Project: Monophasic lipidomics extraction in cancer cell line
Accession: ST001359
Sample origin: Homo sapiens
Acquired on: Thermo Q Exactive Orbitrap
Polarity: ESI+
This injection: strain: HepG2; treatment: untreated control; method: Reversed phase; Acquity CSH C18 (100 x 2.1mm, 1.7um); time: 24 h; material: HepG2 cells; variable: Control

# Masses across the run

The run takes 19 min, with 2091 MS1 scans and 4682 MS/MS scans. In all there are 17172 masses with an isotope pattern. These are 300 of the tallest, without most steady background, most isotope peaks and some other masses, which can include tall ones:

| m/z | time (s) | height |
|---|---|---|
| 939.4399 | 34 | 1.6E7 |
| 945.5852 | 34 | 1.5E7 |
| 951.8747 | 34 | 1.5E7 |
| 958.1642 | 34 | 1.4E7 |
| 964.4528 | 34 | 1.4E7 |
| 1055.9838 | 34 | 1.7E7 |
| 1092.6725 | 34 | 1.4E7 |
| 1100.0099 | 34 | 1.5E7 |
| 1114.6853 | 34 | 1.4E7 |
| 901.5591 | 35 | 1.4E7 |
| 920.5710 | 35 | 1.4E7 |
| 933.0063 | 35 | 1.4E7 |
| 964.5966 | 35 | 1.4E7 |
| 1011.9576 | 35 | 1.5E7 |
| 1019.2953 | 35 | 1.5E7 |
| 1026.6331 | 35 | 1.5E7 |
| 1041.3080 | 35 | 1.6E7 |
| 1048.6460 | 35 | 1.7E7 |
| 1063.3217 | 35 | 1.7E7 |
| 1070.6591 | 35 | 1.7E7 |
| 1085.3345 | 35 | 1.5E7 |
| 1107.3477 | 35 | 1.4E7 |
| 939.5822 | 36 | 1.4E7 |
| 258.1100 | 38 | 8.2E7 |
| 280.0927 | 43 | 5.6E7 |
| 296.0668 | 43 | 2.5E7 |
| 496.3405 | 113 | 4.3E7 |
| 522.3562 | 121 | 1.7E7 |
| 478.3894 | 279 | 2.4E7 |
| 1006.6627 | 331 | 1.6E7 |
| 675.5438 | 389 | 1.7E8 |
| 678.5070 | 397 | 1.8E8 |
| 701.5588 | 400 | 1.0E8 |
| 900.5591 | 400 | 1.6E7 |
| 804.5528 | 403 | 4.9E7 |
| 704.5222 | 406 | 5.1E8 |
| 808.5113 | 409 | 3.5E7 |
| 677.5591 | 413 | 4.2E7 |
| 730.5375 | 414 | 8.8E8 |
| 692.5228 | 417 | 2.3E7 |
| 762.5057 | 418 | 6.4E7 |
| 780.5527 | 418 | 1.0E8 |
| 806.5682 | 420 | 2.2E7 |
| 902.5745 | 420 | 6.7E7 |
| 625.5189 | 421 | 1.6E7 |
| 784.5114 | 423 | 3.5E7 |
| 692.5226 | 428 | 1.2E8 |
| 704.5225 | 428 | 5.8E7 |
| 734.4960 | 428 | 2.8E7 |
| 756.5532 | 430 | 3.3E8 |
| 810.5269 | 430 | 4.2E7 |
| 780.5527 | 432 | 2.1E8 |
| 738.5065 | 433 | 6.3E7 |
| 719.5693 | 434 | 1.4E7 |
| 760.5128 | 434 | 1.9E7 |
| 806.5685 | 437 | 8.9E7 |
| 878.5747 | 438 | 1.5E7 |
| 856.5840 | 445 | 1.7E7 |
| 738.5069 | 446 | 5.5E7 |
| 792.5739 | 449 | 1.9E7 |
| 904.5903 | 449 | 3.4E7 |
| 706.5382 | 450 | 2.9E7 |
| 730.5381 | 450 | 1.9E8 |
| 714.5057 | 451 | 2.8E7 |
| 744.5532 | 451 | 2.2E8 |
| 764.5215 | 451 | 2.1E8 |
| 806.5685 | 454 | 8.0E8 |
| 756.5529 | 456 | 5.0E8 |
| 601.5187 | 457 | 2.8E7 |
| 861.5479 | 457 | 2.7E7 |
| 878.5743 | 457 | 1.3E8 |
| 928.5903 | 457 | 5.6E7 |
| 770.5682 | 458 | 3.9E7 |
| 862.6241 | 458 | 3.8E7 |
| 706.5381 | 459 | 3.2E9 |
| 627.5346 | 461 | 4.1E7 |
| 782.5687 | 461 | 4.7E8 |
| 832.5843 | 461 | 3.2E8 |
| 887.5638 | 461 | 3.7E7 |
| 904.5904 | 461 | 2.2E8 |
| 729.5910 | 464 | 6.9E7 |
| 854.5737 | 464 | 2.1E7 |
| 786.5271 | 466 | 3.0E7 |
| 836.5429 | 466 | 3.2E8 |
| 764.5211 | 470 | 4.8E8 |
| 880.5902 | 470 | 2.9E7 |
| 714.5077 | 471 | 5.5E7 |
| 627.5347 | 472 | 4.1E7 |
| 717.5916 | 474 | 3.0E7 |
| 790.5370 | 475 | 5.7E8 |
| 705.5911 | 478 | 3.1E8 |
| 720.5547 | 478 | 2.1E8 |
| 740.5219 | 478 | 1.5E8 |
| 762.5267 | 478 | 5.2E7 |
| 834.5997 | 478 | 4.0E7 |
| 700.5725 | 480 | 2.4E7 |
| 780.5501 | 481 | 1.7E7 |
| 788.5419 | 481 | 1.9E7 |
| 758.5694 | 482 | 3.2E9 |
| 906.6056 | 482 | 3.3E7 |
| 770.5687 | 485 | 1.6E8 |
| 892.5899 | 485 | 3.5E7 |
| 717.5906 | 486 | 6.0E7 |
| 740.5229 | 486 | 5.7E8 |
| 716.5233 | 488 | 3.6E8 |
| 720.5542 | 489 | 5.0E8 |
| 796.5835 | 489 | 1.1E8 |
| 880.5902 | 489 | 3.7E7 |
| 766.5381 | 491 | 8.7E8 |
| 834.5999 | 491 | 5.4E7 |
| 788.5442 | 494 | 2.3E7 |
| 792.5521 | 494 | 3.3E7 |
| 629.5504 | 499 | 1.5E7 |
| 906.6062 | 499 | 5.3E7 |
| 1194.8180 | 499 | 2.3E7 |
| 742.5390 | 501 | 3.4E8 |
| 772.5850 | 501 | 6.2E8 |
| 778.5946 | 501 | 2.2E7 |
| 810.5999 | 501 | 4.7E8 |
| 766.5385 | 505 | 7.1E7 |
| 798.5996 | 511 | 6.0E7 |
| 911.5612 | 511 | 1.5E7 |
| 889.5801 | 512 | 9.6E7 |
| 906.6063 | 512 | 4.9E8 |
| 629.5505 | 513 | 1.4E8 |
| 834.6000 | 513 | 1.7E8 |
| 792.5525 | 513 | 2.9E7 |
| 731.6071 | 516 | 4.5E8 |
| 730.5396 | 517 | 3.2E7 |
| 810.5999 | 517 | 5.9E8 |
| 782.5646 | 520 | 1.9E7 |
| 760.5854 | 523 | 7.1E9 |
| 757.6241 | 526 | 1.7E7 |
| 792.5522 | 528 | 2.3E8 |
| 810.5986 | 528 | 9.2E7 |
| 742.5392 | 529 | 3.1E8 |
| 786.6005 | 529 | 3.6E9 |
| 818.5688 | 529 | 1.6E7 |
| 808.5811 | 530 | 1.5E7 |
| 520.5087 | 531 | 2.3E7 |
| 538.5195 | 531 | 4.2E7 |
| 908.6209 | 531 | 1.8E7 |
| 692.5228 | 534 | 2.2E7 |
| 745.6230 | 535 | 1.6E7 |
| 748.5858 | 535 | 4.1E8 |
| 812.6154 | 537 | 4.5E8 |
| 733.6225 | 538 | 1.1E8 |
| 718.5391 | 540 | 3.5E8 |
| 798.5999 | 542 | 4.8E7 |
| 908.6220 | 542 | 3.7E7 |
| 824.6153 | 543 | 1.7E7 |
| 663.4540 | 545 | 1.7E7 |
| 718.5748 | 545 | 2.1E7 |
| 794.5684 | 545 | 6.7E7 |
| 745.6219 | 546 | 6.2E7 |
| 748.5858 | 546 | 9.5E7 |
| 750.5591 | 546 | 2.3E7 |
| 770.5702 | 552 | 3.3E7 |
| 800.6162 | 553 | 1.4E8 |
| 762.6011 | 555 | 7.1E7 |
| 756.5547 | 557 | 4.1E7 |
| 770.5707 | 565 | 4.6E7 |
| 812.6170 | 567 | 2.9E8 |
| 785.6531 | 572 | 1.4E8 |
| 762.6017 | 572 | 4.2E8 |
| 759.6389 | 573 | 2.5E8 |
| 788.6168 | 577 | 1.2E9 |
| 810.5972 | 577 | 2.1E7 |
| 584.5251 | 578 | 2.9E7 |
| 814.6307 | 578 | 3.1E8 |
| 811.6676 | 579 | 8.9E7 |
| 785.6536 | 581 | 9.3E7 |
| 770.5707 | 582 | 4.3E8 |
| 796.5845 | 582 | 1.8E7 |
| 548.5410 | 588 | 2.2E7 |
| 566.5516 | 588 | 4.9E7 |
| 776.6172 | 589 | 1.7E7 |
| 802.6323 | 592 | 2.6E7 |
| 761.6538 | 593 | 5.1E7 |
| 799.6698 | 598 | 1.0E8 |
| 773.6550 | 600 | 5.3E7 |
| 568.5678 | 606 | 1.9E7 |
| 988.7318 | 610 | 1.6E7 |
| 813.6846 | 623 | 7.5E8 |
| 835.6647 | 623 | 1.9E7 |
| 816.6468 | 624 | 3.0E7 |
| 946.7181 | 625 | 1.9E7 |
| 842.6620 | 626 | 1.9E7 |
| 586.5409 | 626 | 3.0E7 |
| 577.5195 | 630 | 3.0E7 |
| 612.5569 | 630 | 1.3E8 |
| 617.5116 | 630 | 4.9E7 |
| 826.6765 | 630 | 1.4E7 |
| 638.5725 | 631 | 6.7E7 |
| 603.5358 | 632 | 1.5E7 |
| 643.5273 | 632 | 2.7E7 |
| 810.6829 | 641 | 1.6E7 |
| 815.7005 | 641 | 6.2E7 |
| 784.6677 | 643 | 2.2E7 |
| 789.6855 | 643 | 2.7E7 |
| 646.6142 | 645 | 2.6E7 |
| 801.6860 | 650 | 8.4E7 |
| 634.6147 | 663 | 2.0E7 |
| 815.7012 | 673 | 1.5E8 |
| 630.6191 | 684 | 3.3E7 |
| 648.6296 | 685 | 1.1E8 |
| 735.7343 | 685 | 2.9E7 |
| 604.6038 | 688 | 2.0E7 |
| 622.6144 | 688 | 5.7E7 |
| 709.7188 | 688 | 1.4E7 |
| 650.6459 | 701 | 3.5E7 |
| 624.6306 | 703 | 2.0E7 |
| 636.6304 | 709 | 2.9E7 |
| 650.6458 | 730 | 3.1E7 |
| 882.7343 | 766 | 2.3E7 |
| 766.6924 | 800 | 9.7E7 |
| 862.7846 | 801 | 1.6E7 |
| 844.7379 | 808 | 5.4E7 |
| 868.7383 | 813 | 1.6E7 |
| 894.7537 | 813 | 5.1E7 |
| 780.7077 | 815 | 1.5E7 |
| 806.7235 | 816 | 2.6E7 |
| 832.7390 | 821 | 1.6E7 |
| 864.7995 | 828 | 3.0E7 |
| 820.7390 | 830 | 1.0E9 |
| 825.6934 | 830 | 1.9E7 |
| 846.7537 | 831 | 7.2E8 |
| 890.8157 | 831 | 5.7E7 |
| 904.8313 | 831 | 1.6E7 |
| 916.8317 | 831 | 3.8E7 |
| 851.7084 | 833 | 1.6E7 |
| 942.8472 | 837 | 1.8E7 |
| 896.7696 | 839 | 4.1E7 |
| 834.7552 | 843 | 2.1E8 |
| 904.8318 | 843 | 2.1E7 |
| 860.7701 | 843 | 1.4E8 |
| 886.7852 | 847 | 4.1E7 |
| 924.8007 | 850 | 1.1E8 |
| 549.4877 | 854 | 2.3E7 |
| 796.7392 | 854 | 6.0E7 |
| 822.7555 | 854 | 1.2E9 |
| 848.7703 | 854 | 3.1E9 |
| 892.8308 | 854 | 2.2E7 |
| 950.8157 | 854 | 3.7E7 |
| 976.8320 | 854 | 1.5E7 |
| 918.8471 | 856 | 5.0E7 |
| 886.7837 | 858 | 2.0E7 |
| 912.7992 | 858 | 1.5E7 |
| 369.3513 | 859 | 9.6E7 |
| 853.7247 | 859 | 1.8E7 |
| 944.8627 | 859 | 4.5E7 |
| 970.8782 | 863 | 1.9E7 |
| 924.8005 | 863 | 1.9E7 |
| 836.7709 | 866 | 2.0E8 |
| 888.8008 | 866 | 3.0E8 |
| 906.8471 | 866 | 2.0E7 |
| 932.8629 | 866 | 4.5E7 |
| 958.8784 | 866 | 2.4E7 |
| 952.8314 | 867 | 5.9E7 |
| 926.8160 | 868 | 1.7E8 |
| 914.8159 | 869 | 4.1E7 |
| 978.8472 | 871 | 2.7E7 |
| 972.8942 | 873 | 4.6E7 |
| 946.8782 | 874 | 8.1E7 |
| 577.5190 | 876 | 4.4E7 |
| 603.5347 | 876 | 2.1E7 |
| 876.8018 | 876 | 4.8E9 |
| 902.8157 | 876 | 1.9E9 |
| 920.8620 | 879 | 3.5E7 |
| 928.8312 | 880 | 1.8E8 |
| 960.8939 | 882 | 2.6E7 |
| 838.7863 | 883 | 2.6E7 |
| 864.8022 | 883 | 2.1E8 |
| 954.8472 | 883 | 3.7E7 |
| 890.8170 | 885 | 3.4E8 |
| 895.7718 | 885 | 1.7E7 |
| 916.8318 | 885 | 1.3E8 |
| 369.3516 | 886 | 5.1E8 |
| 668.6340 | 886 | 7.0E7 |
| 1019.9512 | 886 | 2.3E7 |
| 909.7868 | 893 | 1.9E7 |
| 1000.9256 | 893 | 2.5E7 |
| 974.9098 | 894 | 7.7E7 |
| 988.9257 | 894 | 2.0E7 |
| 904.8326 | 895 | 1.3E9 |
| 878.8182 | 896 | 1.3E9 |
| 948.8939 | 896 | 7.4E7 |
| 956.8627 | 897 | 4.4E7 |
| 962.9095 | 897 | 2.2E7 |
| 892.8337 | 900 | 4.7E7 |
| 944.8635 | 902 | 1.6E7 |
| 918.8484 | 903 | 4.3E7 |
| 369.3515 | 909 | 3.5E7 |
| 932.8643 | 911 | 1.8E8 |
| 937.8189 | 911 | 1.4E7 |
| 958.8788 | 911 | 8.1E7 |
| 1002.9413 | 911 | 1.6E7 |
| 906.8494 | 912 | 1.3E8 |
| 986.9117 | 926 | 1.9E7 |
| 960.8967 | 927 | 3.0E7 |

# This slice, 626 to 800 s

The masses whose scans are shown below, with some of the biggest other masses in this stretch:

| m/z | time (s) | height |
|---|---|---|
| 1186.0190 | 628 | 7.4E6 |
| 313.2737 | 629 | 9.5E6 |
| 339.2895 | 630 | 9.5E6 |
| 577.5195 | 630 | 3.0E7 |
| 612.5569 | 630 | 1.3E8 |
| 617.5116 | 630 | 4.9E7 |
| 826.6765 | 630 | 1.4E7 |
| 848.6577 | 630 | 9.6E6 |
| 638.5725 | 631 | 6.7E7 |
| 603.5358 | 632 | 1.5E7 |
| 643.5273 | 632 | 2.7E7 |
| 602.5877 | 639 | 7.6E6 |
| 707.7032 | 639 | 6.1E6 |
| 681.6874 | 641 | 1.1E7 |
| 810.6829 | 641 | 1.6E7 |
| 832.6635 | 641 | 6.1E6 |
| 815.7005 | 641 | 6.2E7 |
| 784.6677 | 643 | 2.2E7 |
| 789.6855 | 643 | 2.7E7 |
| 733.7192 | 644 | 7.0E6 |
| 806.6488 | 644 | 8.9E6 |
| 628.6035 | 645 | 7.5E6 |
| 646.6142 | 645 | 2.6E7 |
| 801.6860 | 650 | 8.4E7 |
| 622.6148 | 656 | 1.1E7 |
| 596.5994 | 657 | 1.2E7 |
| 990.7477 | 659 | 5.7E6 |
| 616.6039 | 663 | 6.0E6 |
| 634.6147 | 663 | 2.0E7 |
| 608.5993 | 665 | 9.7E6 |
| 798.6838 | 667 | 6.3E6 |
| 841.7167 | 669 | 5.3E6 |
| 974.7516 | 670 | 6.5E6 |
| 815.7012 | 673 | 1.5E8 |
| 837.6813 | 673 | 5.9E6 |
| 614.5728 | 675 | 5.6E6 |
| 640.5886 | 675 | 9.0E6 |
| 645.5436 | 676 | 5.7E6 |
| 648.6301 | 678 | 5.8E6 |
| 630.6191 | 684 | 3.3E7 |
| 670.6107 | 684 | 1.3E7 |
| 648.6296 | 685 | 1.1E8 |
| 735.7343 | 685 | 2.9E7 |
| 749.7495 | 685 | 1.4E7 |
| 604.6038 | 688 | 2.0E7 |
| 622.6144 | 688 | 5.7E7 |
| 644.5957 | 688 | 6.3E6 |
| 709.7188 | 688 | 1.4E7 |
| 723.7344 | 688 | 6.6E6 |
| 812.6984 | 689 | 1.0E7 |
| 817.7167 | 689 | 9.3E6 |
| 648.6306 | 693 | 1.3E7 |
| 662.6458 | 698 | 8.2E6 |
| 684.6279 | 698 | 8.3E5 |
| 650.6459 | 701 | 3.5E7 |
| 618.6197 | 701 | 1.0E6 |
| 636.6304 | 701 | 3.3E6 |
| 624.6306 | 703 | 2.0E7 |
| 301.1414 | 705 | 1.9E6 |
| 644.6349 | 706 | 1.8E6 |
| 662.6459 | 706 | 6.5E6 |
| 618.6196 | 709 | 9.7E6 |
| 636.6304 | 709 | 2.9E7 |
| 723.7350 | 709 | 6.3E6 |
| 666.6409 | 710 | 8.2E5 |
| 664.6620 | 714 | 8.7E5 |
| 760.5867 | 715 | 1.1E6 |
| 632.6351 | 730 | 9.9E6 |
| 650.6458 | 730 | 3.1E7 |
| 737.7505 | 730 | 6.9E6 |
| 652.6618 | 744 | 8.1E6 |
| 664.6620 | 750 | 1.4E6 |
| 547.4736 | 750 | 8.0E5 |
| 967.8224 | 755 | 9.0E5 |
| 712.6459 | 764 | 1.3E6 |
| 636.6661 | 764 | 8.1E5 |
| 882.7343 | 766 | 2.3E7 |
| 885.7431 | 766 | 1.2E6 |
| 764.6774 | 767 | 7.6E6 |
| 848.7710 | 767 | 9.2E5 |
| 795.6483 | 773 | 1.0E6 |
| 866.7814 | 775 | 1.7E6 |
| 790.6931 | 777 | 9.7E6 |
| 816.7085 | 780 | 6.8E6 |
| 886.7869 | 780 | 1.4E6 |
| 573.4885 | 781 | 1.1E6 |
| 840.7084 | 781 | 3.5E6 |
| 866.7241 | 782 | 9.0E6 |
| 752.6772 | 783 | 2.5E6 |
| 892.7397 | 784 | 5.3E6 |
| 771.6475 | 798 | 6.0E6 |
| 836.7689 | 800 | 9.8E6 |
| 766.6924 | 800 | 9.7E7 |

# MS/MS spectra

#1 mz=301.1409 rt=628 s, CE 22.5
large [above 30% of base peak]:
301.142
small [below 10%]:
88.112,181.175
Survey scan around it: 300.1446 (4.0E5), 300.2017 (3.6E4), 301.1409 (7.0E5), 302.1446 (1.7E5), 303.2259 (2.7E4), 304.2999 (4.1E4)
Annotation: The ion is C16H22NaO4+. Another ion of the same compound would help confirm this.

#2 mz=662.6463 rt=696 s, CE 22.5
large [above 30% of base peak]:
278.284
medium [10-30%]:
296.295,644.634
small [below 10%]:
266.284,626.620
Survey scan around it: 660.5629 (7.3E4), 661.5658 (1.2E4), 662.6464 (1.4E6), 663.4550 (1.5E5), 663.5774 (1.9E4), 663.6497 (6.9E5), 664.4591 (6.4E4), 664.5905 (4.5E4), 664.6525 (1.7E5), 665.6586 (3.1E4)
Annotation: Tentatively the lipid Cer 43:2;O2 (C43H83NO3, [M+H]+).
Peaks: 644.634 = C43H82NO2+; 626.620 = C43H80NO+; 296.295 = C19H38NO+; 278.284 = C19H36N+; 266.284 = C18H36N+

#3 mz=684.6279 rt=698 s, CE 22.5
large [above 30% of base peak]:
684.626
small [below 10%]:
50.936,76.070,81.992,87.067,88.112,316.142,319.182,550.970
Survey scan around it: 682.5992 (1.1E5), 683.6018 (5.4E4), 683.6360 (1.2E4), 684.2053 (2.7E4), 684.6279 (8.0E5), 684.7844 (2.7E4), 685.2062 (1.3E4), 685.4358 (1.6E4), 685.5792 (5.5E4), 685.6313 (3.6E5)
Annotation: Appears at about the same time as scan 2, and the two masses fit one molecule, C43H83NO3, as [M+H]+ there and [M+Na]+ here. The ion is then C43H83NNaO3+.

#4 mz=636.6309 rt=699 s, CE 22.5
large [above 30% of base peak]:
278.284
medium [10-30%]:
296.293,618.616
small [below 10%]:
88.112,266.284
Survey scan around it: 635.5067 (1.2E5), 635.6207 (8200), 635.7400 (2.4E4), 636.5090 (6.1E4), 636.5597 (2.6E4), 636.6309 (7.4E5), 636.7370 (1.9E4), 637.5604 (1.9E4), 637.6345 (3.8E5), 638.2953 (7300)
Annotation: Likely formula C41H81NO3 ([M+H]+, ion C41H82NO3+). Likely class: Sphingolipids.
Peaks: 618.616 = C41H80NO2+; 296.293 = C19H38NO+; 278.284 = C19H36N+; 266.284 = C18H36N+

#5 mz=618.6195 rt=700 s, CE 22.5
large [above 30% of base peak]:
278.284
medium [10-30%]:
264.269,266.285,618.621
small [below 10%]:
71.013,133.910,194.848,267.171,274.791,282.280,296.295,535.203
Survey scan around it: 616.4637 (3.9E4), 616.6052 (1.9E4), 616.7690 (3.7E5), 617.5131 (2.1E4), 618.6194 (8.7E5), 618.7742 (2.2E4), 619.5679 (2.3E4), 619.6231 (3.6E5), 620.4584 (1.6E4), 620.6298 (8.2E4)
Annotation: Elutes with scan 4, and the two masses fit one molecule, C41H81NO3, as [M+H]+ there and [M+H-H2O]+ here. That would make the ion C41H80NO2+.
Peaks: 618.621 = C41H80NO2+ precursor; 296.295 = C19H38NO+; 282.280 = C18H36NO+; 278.284 = C19H36N+; 266.285 = C18H36N+; 264.269 = C18H34N+

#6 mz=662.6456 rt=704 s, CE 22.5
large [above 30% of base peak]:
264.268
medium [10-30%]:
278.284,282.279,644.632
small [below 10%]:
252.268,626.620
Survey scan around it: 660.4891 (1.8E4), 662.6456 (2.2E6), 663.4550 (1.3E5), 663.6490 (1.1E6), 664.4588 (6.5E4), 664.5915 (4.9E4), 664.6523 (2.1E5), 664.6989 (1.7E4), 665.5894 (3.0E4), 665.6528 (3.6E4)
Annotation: Fragments are those of a ceramide. Mass fits Cer 18:1;O2/25:1, C43H83NO3, as [M+H]+.
Peaks: 644.632 = C43H82NO2+; 626.620 = C43H80NO+; 282.279 = C18H36NO+; 278.284 = C19H36N+; 264.268 = C18H34N+; 252.268 = C17H34N+

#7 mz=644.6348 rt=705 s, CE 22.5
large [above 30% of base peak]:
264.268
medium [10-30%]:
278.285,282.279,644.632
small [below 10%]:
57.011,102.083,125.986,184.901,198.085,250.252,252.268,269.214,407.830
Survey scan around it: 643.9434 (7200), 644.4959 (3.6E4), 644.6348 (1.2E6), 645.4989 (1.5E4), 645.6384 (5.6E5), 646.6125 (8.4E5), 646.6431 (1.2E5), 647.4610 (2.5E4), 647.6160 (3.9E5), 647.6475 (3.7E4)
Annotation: Appears at about the same time as scan 6, and the two masses fit one molecule, C43H83NO3, as [M+H]+ there and [M+H-H2O]+ here. That would make the ion C43H82NO2+.
Peaks: 644.632 = C43H82NO2+ precursor; 282.279 = C18H36NO+; 278.285 = C19H36N+; 264.268 = C18H34N+; 252.268 = C17H34N+

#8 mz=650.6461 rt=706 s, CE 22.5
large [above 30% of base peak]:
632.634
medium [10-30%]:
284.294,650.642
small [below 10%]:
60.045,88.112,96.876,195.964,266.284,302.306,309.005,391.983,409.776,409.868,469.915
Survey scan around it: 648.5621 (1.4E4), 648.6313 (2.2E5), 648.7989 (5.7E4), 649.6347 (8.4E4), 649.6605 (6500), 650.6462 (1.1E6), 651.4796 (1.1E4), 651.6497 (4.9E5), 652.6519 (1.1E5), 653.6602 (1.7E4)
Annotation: The ion is C42H84NO3+. Likely class: Sphingolipids.
Peaks: 650.642 = C42H84NO3+ precursor; 632.634 = C42H82NO2+; 284.294 = C18H38NO+; 266.284 = C18H36N+

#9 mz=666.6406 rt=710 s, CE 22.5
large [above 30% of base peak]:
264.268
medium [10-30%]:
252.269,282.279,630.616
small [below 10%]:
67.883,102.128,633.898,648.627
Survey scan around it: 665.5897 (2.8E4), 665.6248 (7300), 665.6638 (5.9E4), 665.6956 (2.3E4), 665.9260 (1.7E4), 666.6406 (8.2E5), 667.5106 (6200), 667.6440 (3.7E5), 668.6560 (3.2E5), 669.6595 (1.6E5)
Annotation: Tentatively the lipid Cer 42:1;O3 (C42H83NO4, [M+H]+).
Peaks: 648.627 = C42H82NO3+; 630.616 = C42H80NO2+; 282.279 = C18H36NO+; 264.268 = C18H34N+; 252.269 = C17H34N+; 102.128 = C6H16N+

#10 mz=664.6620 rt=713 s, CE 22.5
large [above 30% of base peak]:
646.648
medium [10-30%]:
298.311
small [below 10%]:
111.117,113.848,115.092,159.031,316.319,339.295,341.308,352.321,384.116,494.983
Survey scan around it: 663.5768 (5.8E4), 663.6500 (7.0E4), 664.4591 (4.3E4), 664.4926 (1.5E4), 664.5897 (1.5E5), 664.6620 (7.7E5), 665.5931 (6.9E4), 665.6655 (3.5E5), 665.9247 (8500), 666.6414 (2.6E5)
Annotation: Tentatively the lipid Cer 43:1;O2 (C43H85NO3, [M+H]+).
Peaks: 646.648 = C43H84NO2+; 352.321 = C22H42NO2+; 316.319 = C19H42NO2+; 298.311 = C19H40NO+; 111.117 = C8H15+

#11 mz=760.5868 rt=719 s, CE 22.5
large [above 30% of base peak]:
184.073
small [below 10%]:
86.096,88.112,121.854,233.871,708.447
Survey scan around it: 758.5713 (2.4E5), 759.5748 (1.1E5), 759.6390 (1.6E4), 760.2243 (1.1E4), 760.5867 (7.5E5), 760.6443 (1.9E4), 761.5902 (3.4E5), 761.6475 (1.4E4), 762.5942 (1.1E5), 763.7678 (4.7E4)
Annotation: Fragments are those of a phosphatidylcholine. Mass fits PC 34:1, C42H82NO8P, as [M+H]+.
Peaks: 184.073 = C5H15NO4P+

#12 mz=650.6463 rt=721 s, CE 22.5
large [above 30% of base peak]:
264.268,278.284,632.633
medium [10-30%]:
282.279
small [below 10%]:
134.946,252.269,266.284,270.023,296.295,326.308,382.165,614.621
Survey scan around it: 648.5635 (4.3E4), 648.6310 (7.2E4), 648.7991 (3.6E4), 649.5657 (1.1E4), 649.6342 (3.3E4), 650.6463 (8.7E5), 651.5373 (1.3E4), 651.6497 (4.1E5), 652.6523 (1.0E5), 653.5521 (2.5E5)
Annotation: Level 3: Cer 42:1;O2 | C42H83NO3 | [M+H]+.
Peaks: 632.633 = C42H82NO2+; 614.621 = C42H80NO+; 296.295 = C19H38NO+; 282.279 = C18H36NO+; 278.284 = C19H36N+; 266.284 = C18H36N+; 264.268 = C18H34N+; 252.269 = C17H34N+

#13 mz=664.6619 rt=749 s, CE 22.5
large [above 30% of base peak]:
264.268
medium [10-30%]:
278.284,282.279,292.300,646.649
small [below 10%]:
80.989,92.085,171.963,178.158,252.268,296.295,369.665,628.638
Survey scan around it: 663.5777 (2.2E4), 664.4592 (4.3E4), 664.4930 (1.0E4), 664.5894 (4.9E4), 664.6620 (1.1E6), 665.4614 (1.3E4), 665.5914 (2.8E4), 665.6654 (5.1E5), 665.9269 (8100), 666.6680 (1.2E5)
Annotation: The fragments point to ceramide: Cer 18:1;O2/25:0, C43H85NO3, [M+H]+.
Peaks: 646.649 = C43H84NO2+; 628.638 = C43H82NO+; 292.300 = C20H38N+; 282.279 = C18H36NO+; 278.284 = C19H36N+; 264.268 = C18H34N+; 252.268 = C17H34N+

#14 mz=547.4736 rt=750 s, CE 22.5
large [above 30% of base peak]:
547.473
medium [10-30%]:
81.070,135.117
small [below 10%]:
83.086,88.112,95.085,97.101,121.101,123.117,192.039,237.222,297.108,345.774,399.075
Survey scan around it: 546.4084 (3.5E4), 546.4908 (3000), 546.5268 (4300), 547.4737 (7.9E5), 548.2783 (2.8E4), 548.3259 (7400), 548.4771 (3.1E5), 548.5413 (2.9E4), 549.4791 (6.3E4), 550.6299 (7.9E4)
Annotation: Best ion formula, uncertain: C35H63O4+.
Peaks: 547.473 = C35H63O4+ precursor; 237.222 = C16H29O+; 135.117 = C10H15+; 123.117 = C9H15+; 121.101 = C9H13+; 97.101 = C7H13+; 95.085 = C7H11+; 83.086 = C6H11+; 81.070 = C6H9+

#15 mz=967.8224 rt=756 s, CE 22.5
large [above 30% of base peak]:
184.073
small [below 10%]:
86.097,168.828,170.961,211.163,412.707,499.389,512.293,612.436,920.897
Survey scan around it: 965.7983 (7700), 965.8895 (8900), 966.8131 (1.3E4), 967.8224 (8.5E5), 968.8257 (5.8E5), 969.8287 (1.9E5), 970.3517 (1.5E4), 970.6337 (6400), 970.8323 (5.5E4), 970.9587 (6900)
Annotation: Best ion formula, uncertain: C57H112N2O7P+.
Peaks: 184.073 = C5H15NO4P+

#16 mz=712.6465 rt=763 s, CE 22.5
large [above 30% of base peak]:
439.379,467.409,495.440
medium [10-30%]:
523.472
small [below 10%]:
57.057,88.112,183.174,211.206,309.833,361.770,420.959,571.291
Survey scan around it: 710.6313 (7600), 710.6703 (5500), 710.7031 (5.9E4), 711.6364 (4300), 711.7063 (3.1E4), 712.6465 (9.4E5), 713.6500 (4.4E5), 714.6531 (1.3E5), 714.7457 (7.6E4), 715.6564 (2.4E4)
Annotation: Level 3: TG 40:0 | C43H82O6 | [M+NH4]+. Only the total of carbons and double bonds is known.
Peaks: 523.472 = C33H63O4+; 495.440 = C31H59O4+; 467.409 = C29H55O4+; 439.379 = C27H51O4+; 211.206 = C14H27O+; 183.174 = C12H23O+; 88.112 = C5H14N+

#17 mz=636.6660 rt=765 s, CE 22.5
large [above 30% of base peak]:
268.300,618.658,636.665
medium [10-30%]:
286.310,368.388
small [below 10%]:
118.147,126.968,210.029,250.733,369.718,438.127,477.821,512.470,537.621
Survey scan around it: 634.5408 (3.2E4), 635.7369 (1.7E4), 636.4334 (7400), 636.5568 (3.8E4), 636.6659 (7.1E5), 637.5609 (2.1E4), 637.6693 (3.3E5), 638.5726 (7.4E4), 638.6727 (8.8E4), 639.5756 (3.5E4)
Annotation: [M+H]+ of C42H85NO2; a weak lead is N-[(2S,3R)-3-hydroxyoctadecan-2-yl]tetracosanamide, CCCCCCCCCCCCCCCCCCCCCCCC(=O)NC(C)C(O)CCCCCCCCCCCCCCC or something close to it.
Peaks: 636.665 = C42H86NO2+ precursor; 618.658 = C42H84NO+; 368.388 = C24H50NO+; 286.310 = C18H40NO+; 268.300 = C18H38N+

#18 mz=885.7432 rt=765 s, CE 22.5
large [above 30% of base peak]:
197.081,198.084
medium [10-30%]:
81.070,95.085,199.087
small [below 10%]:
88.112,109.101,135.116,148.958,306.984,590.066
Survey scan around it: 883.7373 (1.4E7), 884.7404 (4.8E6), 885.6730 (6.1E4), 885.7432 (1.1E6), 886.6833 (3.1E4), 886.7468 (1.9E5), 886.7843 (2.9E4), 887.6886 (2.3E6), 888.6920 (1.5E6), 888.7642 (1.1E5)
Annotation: Low-mass fragments fit 135.116 C10H15+, 109.101 C8H13+, 95.085 C7H11+, 88.112 C5H14N+, 81.070 C6H9+.

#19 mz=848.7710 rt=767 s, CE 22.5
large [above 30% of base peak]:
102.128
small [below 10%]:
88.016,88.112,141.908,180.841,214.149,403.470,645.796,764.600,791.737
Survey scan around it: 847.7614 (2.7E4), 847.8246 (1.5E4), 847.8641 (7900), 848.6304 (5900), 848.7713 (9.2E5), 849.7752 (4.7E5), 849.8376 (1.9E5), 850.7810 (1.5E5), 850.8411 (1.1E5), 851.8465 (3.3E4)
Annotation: Best ion formula, uncertain: C53H102NO6+.

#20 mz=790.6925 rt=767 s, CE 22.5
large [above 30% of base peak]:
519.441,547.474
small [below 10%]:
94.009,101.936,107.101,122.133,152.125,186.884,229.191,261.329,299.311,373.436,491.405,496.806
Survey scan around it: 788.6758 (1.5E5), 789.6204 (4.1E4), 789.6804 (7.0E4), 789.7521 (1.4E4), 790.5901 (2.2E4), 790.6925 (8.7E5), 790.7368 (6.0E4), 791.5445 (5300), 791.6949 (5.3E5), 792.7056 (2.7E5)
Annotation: [M+NH4]+ of TG 46:3, C49H88O6 (rule-based lipid annotation).
Peaks: 547.474 = C35H63O4+; 519.441 = C33H59O4+

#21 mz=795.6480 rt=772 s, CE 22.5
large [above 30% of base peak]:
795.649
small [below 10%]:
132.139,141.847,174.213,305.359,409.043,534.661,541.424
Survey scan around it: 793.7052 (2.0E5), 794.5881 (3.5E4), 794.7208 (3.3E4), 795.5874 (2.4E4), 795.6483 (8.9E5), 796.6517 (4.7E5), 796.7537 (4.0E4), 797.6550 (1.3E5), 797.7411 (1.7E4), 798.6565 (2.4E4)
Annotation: The ion is C49H88NaO6+. Another ion of the same compound would help confirm this.

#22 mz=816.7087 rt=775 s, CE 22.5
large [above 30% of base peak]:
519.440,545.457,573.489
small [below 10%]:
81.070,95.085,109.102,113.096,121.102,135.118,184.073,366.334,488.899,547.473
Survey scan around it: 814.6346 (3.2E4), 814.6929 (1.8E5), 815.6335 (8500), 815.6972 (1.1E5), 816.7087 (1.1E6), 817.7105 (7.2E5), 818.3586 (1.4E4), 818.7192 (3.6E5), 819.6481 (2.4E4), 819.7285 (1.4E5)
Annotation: Level 3: TG 48:4 | C51H90O6 | [M+NH4]+.
Peaks: 573.489 = C37H65O4+; 547.473 = C35H63O4+; 545.457 = C35H61O4+; 519.440 = C33H59O4+; 366.334 = C23H44NO2+; 135.118 = C10H15+; 121.102 = C9H13+; 113.096 = C7H13O+; 109.102 = C8H13+; 95.085 = C7H11+; 81.070 = C6H9+

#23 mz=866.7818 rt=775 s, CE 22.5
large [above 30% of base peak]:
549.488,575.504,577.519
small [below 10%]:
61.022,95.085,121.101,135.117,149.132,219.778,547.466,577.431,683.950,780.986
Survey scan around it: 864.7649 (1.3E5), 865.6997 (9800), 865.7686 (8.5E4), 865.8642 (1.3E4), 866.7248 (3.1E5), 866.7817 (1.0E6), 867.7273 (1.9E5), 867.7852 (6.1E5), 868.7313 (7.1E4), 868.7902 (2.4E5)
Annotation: Best ion formula, uncertain: C53H104NO7+.
Peaks: 577.519 = C37H69O4+; 549.488 = C35H65O4+; 95.085 = C7H11+

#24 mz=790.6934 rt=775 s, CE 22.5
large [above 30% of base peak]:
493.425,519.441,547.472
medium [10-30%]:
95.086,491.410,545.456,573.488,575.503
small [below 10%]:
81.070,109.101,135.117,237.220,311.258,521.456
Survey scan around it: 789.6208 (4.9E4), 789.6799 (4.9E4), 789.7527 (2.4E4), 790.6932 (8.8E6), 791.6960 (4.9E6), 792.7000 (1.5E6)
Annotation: [M+NH4]+ of TG 46:3, C49H88O6 (rule-based lipid annotation).
Peaks: 575.503 = C37H67O4+; 573.488 = C37H65O4+; 547.472 = C35H63O4+; 545.456 = C35H61O4+; 521.456 = C33H61O4+; 519.441 = C33H59O4+; 493.425 = C31H57O4+; 491.410 = C31H55O4+; 311.258 = C19H35O3+; 237.220 = C16H29O+; 135.117 = C10H15+; 109.101 = C8H13+; 95.086 = C7H11+; 81.070 = C6H9+

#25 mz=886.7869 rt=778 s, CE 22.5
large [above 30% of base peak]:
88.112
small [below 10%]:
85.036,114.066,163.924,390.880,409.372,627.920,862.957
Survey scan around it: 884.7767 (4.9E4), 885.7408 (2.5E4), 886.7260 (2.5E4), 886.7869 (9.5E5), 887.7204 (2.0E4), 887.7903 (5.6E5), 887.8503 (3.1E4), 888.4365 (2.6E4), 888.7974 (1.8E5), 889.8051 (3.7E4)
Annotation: The ion is C56H104NO6+.

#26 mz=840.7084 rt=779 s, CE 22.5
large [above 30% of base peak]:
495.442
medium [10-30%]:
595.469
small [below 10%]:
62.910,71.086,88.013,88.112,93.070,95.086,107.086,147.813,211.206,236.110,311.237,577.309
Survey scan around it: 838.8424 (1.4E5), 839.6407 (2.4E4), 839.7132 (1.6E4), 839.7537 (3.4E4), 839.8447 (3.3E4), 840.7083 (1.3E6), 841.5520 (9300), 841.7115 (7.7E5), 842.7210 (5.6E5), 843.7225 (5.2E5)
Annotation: [M+NH4]+ of TG 50:6, C53H90O6 (rule-based lipid annotation).
Peaks: 595.469 = C39H63O4+; 495.442 = C31H59O4+; 311.237 = C22H31O+; 211.206 = C14H27O+; 107.086 = C8H11+; 95.086 = C7H11+; 93.070 = C7H9+; 88.112 = C5H14N+; 71.086 = C5H11+

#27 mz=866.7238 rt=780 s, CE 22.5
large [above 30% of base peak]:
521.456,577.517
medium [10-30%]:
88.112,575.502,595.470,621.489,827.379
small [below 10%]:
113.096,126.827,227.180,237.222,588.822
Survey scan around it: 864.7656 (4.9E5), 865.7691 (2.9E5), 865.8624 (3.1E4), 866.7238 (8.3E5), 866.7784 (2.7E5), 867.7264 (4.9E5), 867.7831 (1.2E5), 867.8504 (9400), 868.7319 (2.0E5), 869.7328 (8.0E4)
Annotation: The ion is C55H96NO6+. Likely class: Glycerolipids.
Peaks: 621.489 = C41H65O4+; 595.470 = C39H63O4+; 577.517 = C37H69O4+; 575.502 = C37H67O4+; 521.456 = C33H61O4+; 237.222 = C16H29O+; 227.180 = C17H23+; 113.096 = C7H13O+

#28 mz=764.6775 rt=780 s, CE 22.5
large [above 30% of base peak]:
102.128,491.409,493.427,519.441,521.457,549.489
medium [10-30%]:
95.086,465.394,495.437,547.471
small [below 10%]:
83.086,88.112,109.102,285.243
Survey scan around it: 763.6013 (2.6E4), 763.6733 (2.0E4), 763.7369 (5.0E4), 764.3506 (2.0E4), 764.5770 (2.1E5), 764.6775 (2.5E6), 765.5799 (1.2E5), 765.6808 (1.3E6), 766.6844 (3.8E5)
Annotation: The ion is C47H90NO6+. Likely class: Glycerolipids.
Peaks: 549.489 = C35H65O4+; 547.471 = C35H63O4+; 521.457 = C33H61O4+; 519.441 = C33H59O4+; 493.427 = C31H57O4+; 491.409 = C31H55O4+; 465.394 = C29H53O4+; 285.243 = C17H33O3+; 109.102 = C8H13+; 95.086 = C7H11+; 83.086 = C6H11+

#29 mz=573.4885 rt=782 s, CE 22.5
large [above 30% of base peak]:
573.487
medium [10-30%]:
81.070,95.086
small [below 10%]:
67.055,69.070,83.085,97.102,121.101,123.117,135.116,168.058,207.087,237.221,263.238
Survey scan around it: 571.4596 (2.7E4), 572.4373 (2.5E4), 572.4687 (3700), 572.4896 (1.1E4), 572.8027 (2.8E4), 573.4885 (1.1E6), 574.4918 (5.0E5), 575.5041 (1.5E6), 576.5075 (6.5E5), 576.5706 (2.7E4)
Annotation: Level 4: C37H65O4+.
Peaks: 573.487 = C37H65O4+ precursor; 263.238 = C18H31O+; 237.221 = C16H29O+; 168.058 = C12H8O+•; 135.116 = C10H15+; 123.117 = C9H15+; 121.101 = C9H13+; 97.102 = C7H13+; 95.086 = C7H11+; 83.085 = C6H11+; 81.070 = C6H9+; 69.070 = C5H9+; 67.055 = C5H7+

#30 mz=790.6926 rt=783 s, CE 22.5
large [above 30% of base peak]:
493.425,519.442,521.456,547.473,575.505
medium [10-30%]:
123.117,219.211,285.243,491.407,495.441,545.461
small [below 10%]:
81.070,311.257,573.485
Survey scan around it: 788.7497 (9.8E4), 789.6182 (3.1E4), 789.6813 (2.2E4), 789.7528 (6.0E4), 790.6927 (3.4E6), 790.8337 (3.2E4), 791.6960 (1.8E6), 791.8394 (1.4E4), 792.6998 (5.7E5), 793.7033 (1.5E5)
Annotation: Level 3: TG 46:3 | C49H88O6 | [M+NH4]+.
Peaks: 575.505 = C37H67O4+; 573.485 = C37H65O4+; 547.473 = C35H63O4+; 521.456 = C33H61O4+; 519.442 = C33H59O4+; 495.441 = C31H59O4+; 493.425 = C31H57O4+; 491.407 = C31H55O4+; 311.257 = C19H35O3+; 285.243 = C17H33O3+; 219.211 = C16H27+; 123.117 = C9H15+; 81.070 = C6H9+

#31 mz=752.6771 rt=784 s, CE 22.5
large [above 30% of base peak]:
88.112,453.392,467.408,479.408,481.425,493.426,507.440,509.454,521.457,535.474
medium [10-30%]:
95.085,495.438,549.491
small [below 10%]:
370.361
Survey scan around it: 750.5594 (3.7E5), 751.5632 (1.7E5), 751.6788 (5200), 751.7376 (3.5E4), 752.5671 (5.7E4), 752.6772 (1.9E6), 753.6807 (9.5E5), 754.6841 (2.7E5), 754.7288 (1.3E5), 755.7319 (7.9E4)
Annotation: The ion is C46H90NO6+. Likely class: Glycerolipids.
Peaks: 549.491 = C35H65O4+; 535.474 = C34H63O4+; 521.457 = C33H61O4+; 509.454 = C32H61O4+; 507.440 = C32H59O4+; 495.438 = C31H59O4+; 493.426 = C31H57O4+; 481.425 = C30H57O4+; 479.408 = C30H55O4+; 467.408 = C29H55O4+; 453.392 = C28H53O4+; 95.085 = C7H11+

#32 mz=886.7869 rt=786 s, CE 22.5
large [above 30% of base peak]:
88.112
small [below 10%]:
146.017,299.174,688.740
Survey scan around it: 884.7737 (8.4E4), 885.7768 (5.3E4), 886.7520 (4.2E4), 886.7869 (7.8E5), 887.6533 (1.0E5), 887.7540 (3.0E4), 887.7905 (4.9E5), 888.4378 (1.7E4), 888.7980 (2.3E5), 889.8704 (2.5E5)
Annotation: The ion is C56H104NO6+.

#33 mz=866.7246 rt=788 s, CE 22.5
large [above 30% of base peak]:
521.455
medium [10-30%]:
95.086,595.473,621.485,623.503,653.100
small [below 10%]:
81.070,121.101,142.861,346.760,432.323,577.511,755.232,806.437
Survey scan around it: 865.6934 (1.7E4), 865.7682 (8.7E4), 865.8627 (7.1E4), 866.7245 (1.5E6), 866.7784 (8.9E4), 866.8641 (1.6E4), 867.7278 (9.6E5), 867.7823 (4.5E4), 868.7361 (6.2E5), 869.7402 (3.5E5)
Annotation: [M+NH4]+ of TG 52:7, C55H92O6 (rule-based lipid annotation).
Peaks: 623.503 = C41H67O4+; 621.485 = C41H65O4+; 595.473 = C39H63O4+; 521.455 = C33H61O4+; 121.101 = C9H13+; 95.086 = C7H11+; 81.070 = C6H9+

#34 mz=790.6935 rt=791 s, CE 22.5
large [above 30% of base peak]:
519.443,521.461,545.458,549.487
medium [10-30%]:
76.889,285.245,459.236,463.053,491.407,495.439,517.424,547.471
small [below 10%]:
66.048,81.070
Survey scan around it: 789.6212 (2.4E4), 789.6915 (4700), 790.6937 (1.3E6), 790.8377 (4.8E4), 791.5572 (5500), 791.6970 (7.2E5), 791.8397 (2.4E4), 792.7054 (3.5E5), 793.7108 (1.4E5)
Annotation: Lipid: TG 46:3 (C49H88O6, [M+NH4]+).
Peaks: 549.487 = C35H65O4+; 547.471 = C35H63O4+; 545.458 = C35H61O4+; 519.443 = C33H59O4+; 517.424 = C33H57O4+; 495.439 = C31H59O4+; 491.407 = C31H55O4+; 285.245 = C20H31N+•; 81.070 = C6H9+

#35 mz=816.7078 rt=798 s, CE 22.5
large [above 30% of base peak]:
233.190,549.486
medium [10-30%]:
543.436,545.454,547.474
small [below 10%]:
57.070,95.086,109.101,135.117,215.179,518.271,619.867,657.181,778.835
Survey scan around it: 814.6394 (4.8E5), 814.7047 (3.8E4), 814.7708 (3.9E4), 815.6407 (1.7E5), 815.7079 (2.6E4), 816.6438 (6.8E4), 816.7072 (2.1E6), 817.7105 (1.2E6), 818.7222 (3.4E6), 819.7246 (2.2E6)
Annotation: Level 3: TG 48:4 | C51H90O6 | [M+NH4]+.
Peaks: 549.486 = C35H65O4+; 547.474 = C35H63O4+; 545.454 = C35H61O4+; 233.190 = C16H25O+; 215.179 = C16H23+; 135.117 = C10H15+; 109.101 = C8H13+; 95.086 = C7H11+

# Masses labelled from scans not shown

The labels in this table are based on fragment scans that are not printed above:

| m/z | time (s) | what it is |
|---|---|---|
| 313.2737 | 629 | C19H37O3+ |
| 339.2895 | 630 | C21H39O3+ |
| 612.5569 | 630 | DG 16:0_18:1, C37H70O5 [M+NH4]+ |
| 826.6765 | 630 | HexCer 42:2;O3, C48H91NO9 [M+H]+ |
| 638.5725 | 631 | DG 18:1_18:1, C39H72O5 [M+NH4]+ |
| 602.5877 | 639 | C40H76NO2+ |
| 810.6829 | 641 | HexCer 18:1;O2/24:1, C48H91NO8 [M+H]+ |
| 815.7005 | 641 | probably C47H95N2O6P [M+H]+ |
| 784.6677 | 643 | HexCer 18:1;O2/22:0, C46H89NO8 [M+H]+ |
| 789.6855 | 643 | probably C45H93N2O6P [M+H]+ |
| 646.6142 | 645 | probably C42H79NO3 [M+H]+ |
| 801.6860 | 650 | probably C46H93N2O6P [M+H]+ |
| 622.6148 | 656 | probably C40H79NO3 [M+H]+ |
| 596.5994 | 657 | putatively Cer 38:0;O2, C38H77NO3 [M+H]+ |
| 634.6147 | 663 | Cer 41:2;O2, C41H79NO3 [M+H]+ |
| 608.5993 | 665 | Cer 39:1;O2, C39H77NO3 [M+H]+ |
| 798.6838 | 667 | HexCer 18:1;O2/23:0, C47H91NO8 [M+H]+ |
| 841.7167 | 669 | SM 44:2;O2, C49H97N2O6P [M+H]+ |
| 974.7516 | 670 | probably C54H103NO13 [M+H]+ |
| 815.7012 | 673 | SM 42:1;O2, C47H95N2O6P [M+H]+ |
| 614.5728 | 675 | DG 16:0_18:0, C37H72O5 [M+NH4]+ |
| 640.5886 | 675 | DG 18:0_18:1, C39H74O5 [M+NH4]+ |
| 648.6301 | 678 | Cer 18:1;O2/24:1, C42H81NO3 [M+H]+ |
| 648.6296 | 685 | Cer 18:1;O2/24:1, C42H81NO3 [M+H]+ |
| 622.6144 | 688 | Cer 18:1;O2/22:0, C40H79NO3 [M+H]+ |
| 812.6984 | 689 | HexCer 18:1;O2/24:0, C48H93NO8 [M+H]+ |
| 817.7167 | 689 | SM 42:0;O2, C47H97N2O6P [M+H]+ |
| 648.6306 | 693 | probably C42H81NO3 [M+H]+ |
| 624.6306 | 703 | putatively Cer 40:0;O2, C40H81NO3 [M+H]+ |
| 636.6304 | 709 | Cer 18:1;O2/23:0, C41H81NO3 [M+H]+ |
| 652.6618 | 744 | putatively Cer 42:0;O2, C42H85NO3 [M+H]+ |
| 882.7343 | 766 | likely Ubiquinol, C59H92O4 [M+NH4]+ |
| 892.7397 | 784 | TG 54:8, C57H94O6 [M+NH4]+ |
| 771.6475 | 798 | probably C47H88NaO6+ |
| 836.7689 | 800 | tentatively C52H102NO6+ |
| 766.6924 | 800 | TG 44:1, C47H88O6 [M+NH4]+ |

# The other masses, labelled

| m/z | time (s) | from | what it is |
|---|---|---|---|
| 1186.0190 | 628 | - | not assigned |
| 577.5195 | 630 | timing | probably [M+H-H2O]+ of the molecule that gives 612.5569 (DG 16:0_18:1) |
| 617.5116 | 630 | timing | probably [M+Na]+ of the molecule that gives 612.5569 (DG 16:0_18:1) |
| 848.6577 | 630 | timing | probably [M+Na]+ of the molecule that gives 826.6765 (HexCer 42:2;O3) |
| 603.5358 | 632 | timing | probably [M+H-H2O]+ of the molecule that gives 638.5725 (DG 18:1_18:1) |
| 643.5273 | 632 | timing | probably [M+Na]+ of the molecule that gives 638.5725 (DG 18:1_18:1) |
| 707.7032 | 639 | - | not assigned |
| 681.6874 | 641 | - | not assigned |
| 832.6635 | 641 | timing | probably [M+Na]+ of the molecule that gives 810.6829 (HexCer 18:1;O2/24:1) |
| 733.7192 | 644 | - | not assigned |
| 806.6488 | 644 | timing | probably [M+Na]+ of the molecule that gives 784.6677 (HexCer 18:1;O2/22:0) |
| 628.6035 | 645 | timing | probably [M+H-H2O]+ of the molecule that gives 646.6142 (C42H79NO3) |
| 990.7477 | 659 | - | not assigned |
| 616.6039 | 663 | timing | probably [M+H-H2O]+ of the molecule that gives 634.6147 (Cer 41:2;O2) |
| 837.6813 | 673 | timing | probably [M+Na]+ of the molecule that gives 815.7012 (SM 42:1;O2) |
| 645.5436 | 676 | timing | probably [M+Na]+ of the molecule that gives 640.5886 (DG 18:0_18:1) |
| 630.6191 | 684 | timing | probably [M+H-H2O]+ of the molecule that gives 648.6296 (Cer 18:1;O2/24:1) |
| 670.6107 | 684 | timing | probably [M+Na]+ of the molecule that gives 648.6296 (Cer 18:1;O2/24:1) |
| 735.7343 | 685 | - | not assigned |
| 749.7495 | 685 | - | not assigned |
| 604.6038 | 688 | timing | probably [M+H-H2O]+ of the molecule that gives 622.6144 (Cer 18:1;O2/22:0) |
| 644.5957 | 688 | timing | probably [M+Na]+ of the molecule that gives 622.6144 (Cer 18:1;O2/22:0) |
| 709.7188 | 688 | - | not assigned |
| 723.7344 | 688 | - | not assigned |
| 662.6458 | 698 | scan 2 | tentatively Cer 43:2;O2, C43H83NO3 [M+H]+ |
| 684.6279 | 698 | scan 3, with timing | probably [M+Na]+ of the molecule that gives 662.6458 (tentatively Cer 43:2;O2) |
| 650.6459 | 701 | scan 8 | C42H84NO3+ |
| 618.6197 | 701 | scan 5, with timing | probably [M+H-H2O]+ of the molecule that gives 636.6304 (C41H81NO3) |
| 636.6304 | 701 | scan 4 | probably C41H81NO3 [M+H]+ |
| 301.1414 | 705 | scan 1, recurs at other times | probably C16H22NaO4+ (perhaps background, or a peak's tail) |
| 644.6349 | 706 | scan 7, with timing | probably [M+H-H2O]+ of the molecule that gives 662.6459 (Cer 18:1;O2/25:1) |
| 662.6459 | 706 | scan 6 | Cer 18:1;O2/25:1, C43H83NO3 [M+H]+ |
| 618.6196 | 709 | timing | probably [M+H-H2O]+ of the molecule that gives 636.6304 (Cer 18:1;O2/23:0) |
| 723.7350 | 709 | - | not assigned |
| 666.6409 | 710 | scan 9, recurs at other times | tentatively Cer 42:1;O3, C42H83NO4 [M+H]+ (perhaps background, or a peak's tail) |
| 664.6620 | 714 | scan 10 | tentatively Cer 43:1;O2, C43H85NO3 [M+H]+ |
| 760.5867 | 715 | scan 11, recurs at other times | PC 34:1, C42H82NO8P [M+H]+ (perhaps background, or a peak's tail) |
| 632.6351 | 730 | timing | probably [M+H-H2O]+ of the molecule that gives 650.6458 (Cer 42:1;O2) |
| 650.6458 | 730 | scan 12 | Cer 42:1;O2, C42H83NO3 [M+H]+ |
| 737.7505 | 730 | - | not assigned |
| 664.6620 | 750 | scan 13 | Cer 18:1;O2/25:0, C43H85NO3 [M+H]+ |
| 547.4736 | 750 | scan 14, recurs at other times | tentatively C35H63O4+ (perhaps background, or a peak's tail) |
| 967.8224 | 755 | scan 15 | tentatively C57H112N2O7P+ |
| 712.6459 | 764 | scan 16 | TG 40:0, C43H82O6 [M+NH4]+ |
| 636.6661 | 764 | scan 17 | tentatively N-[(2S,3R)-3-hydroxyoctadecan-2-yl]tetracosanamide or an isomer, C42H85NO2 [M+H]+ |
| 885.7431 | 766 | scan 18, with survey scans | probably an isotope peak of 882.7343 |
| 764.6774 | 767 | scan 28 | C47H90NO6+ |
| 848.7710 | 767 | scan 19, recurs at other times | tentatively C53H102NO6+ (perhaps background, or a peak's tail) |
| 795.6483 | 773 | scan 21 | probably C49H88NaO6+ |
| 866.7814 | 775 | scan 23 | tentatively C53H104NO7+ |
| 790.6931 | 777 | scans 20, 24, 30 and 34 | TG 46:3, C49H88O6 [M+NH4]+ |
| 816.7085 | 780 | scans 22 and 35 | TG 48:4, C51H90O6 [M+NH4]+ |
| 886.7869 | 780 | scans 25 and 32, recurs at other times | C56H104NO6+ (perhaps background, or a peak's tail) |
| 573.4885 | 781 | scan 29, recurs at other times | C37H65O4+ (perhaps background, or a peak's tail) |
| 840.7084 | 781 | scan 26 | TG 50:6, C53H90O6 [M+NH4]+ |
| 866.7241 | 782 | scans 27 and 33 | TG 52:7, C55H92O6 [M+NH4]+ |
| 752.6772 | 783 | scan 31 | C46H90NO6+ |

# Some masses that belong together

- At 630 s, 3 masses probably come from one molecule, DG 16:0_18:1 (C37H70O5): 612.5569 [M+NH4]+, 617.5116 [M+Na]+ and 577.5195 [M+H-H2O]+.
- At 630 s, 2 masses probably come from one molecule, HexCer 42:2;O3 (C48H91NO9): 826.6765 [M+H]+ and 848.6577 [M+Na]+.
- At 631 s, 3 masses probably come from one molecule, DG 18:1_18:1 (C39H72O5): 638.5725 [M+NH4]+, 643.5273 [M+Na]+ and 603.5358 [M+H-H2O]+.
- At 641 s, 2 masses probably come from one molecule, HexCer 18:1;O2/24:1 (C48H91NO8): 810.6829 [M+H]+ and 832.6635 [M+Na]+.
- At 643 s, 2 masses probably come from one molecule, HexCer 18:1;O2/22:0 (C46H89NO8): 784.6677 [M+H]+ and 806.6488 [M+Na]+.
- At 645 s, 2 masses probably come from one molecule, C42H79NO3: 646.6142 [M+H]+ and 628.6035 [M+H-H2O]+.
- At 663 s, 2 masses probably come from one molecule, Cer 41:2;O2 (C41H79NO3): 634.6147 [M+H]+ and 616.6039 [M+H-H2O]+.
- At 673 s, 2 masses probably come from one molecule, SM 42:1;O2 (C47H95N2O6P): 815.7012 [M+H]+ and 837.6813 [M+Na]+.
- At 675 s, 2 masses probably come from one molecule, DG 18:0_18:1 (C39H74O5): 640.5886 [M+NH4]+ and 645.5436 [M+Na]+.
- At 685 s, 3 masses probably come from one molecule, Cer 18:1;O2/24:1 (C42H81NO3): 648.6296 [M+H]+, 670.6107 [M+Na]+ and 630.6191 [M+H-H2O]+.
- At 688 s, 3 masses probably come from one molecule, Cer 18:1;O2/22:0 (C40H79NO3): 622.6144 [M+H]+, 644.5957 [M+Na]+ and 604.6038 [M+H-H2O]+.
- At 698 s, 2 masses probably come from one molecule, tentatively Cer 43:2;O2 (C43H83NO3): 662.6458 [M+H]+ and 684.6279 [M+Na]+.
- At 701 s, 2 masses probably come from one molecule, C41H81NO3: 636.6304 [M+H]+ and 618.6197 [M+H-H2O]+.
- At 706 s, 2 masses probably come from one molecule, Cer 18:1;O2/25:1 (C43H83NO3): 662.6459 [M+H]+ and 644.6349 [M+H-H2O]+.
- At 709 s, 2 masses probably come from one molecule, Cer 18:1;O2/23:0 (C41H81NO3): 636.6304 [M+H]+ and 618.6196 [M+H-H2O]+.
- At 730 s, 2 masses probably come from one molecule, Cer 42:1;O2 (C42H83NO3): 650.6458 [M+H]+ and 632.6351 [M+H-H2O]+.